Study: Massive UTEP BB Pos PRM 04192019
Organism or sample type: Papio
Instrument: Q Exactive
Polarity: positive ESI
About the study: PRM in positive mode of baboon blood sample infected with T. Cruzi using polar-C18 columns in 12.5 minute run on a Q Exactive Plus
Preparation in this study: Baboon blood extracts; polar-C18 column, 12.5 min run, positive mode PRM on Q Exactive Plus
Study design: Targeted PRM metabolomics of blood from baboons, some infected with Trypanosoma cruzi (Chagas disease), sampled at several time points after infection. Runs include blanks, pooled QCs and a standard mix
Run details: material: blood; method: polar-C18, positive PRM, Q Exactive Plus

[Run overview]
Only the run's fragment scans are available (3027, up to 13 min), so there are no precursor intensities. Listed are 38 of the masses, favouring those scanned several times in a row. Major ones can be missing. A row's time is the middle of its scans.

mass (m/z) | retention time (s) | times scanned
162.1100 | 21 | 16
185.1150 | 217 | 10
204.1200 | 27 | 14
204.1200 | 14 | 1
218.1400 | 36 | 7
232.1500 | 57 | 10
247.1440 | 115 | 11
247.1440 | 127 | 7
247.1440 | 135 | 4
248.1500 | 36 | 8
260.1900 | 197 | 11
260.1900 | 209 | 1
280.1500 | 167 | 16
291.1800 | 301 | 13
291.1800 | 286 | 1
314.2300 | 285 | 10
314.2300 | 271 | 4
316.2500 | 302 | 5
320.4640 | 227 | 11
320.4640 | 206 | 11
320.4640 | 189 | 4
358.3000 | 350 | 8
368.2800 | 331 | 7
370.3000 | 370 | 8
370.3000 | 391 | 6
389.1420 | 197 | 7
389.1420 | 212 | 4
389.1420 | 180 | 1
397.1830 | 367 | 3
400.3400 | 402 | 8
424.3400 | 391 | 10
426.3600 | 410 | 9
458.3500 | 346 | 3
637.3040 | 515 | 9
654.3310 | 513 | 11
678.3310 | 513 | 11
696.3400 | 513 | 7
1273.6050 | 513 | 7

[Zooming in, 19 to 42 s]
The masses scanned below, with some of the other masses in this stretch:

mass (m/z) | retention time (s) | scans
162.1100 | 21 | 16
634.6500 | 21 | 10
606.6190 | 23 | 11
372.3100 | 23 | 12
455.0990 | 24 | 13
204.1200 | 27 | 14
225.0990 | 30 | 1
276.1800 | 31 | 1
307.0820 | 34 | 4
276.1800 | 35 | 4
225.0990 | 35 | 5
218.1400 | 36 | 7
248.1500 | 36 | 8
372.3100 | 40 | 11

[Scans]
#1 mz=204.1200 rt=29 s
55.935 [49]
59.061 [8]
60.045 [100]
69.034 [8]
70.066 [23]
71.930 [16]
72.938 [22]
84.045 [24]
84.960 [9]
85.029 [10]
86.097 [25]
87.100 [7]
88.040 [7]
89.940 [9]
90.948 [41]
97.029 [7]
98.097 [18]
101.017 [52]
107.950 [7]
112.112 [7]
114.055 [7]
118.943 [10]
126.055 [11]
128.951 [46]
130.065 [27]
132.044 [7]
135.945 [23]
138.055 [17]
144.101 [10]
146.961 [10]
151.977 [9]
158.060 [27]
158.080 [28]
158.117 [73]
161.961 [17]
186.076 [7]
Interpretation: Reads as inorganic or metal-containing ion. A better scan would help confirm this.

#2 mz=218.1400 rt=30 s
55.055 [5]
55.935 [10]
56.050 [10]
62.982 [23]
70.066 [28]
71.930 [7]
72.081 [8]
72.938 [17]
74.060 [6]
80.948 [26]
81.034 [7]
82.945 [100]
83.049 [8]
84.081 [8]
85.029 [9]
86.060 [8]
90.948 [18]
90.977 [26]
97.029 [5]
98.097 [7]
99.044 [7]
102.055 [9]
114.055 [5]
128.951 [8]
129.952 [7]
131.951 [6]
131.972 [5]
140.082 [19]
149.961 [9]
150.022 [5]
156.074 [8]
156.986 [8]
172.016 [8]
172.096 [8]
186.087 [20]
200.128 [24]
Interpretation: Composition C10H20NO4+; not identified further. A better scan would help confirm this. Some main peaks are unassigned, so the spectrum may be mixed.

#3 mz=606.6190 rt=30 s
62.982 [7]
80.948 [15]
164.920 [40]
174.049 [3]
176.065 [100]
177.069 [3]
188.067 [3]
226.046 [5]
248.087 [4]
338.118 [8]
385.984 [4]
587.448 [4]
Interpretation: Reads as inorganic or metal-containing ion. A better scan would help confirm this.

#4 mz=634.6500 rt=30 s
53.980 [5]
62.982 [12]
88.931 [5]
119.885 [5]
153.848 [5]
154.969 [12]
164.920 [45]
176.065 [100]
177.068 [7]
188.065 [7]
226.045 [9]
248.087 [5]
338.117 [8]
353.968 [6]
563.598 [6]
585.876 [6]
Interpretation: Reads as inorganic or metal-containing ion. A better scan would help confirm this.

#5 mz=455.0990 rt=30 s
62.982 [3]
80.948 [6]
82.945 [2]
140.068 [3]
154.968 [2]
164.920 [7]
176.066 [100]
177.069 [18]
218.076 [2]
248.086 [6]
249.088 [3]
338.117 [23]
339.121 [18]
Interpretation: Reads as inorganic or metal-containing ion. A better scan would help confirm this.

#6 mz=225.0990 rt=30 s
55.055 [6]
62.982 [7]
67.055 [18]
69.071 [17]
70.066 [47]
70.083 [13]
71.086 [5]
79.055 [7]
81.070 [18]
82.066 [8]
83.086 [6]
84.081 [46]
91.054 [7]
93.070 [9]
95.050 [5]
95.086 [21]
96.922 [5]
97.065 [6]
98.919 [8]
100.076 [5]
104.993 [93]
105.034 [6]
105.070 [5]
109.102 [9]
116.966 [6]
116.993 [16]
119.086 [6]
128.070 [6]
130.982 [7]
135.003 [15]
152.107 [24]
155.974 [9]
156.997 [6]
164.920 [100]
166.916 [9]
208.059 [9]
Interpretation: Reads as inorganic or metal-containing ion. A better scan would help confirm this.

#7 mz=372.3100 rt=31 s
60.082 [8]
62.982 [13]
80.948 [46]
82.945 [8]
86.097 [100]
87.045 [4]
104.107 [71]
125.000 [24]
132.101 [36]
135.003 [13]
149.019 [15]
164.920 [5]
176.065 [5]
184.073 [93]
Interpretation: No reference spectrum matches. No confident formula. Small ions: 104.107 C5H14NO+, 86.097 C5H12N+, 60.082 C3H10N+.

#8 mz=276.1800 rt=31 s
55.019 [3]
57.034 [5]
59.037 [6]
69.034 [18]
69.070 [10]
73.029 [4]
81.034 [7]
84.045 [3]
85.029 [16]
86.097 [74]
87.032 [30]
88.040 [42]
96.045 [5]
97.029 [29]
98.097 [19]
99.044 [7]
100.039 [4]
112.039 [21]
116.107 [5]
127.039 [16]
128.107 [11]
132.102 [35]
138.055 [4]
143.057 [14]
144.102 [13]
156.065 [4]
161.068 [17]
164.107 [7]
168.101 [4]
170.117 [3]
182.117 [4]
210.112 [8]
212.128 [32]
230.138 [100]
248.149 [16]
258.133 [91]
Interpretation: Reads as inorganic or metal-containing ion. A better scan would help confirm this.

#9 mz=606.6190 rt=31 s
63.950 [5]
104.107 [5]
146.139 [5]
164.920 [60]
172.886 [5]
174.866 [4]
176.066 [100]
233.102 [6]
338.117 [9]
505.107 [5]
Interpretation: Reads as inorganic or metal-containing ion. A better scan would help confirm this.

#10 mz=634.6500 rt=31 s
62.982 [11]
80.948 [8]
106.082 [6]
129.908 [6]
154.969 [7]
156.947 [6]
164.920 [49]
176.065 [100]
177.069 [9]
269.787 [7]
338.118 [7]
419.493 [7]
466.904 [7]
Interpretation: Reads as inorganic or metal-containing ion. A better scan would help confirm this.

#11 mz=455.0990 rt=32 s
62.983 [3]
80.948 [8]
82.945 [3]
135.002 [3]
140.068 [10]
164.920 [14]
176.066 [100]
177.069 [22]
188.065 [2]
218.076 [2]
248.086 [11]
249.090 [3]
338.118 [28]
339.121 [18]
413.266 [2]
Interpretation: Reads as inorganic or metal-containing ion. A better scan would help confirm this.

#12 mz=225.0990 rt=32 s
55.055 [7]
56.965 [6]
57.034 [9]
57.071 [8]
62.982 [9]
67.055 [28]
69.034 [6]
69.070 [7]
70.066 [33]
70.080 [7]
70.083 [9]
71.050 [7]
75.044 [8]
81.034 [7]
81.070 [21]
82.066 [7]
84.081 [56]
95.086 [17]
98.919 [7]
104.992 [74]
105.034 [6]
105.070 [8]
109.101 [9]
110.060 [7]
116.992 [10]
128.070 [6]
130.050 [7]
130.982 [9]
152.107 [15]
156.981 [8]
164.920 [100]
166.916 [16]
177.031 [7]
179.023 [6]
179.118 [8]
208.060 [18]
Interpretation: Reads as inorganic or metal-containing ion. A better scan would help confirm this.

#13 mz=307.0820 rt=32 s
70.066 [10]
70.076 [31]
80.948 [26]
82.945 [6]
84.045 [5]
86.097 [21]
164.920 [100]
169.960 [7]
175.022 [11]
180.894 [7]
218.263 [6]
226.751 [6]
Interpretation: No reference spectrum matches. No confident formula. Small ions: 86.097 C5H12N+, 84.045 C4H6NO+, 70.066 C4H8N+.

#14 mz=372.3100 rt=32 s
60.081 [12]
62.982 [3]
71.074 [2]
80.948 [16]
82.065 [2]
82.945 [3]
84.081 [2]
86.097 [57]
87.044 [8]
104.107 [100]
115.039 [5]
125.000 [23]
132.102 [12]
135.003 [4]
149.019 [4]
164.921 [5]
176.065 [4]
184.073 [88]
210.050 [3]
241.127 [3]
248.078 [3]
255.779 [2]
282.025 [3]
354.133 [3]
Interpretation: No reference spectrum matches. No confident formula. Small ions: 104.107 C5H14NO+, 87.044 C4H7O2+, 86.097 C5H12N+, 60.081 C3H10N+.

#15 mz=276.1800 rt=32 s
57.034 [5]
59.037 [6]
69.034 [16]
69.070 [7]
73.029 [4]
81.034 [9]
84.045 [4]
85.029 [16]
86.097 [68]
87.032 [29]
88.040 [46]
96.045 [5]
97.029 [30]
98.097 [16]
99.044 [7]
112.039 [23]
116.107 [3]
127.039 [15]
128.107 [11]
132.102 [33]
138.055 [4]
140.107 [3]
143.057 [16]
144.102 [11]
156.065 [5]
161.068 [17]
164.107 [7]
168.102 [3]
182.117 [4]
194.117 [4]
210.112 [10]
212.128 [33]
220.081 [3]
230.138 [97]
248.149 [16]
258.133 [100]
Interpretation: Reads as inorganic or metal-containing ion. A better scan would help confirm this.

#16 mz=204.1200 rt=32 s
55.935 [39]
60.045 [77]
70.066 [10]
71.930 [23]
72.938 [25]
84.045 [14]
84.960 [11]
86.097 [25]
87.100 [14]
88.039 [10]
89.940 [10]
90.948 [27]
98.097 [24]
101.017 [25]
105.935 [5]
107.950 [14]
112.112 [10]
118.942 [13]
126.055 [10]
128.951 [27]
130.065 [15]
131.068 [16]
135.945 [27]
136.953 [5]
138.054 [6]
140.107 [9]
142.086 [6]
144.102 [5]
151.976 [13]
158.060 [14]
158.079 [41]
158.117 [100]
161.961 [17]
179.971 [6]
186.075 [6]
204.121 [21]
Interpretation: Reads as inorganic or metal-containing ion. A better scan would help confirm this.

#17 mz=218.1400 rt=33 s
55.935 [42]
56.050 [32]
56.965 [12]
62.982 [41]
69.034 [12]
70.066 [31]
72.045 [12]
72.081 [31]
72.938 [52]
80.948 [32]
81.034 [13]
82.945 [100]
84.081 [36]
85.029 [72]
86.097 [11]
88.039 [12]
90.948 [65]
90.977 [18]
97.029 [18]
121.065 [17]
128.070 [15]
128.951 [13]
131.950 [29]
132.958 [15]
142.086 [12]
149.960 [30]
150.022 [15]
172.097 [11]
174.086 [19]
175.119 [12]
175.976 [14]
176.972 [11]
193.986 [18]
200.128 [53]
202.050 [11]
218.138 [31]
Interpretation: Composition C10H20NO4+; not identified further. A better scan would help confirm this.

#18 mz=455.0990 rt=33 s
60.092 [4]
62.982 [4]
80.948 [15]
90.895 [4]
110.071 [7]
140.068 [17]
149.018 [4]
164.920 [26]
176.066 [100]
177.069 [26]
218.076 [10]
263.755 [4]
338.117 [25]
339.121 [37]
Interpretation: Reads as inorganic or metal-containing ion. A better scan would help confirm this.

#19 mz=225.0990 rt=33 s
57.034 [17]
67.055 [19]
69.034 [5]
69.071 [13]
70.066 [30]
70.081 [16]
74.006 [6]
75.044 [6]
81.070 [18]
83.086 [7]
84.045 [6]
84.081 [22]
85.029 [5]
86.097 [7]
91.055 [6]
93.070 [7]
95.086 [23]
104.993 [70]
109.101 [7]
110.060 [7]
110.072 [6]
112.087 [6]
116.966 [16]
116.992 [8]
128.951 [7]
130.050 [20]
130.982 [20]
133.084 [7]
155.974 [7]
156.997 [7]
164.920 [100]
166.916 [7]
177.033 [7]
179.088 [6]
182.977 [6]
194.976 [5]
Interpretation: Reads as inorganic or metal-containing ion. A better scan would help confirm this.

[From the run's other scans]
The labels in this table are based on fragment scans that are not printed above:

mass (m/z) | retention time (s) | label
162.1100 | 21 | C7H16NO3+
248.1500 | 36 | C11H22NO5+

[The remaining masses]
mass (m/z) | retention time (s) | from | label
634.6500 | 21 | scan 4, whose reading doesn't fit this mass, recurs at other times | no label (perhaps background, or a peak's tail)
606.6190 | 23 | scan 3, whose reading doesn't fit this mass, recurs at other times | no label (perhaps background, or a peak's tail)
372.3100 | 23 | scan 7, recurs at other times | no label (perhaps background, or a peak's tail)
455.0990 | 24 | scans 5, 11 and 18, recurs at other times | probably an inorganic or metal-containing ion (perhaps background, or a peak's tail)
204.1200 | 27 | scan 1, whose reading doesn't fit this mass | no label
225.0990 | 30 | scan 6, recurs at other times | probably an inorganic or metal-containing ion (perhaps background, or a peak's tail)
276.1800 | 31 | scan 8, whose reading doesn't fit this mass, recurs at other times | no label (perhaps background, or a peak's tail)
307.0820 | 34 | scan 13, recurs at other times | no label (perhaps background, or a peak's tail)
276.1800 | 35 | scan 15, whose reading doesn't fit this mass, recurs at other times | no label (perhaps background, or a peak's tail)
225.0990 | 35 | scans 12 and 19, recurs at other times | probably an inorganic or metal-containing ion (perhaps background, or a peak's tail)
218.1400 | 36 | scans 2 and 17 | probably C10H20NO4+ (the spectrum may be mixed)
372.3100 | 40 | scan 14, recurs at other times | no label (perhaps background, or a peak's tail)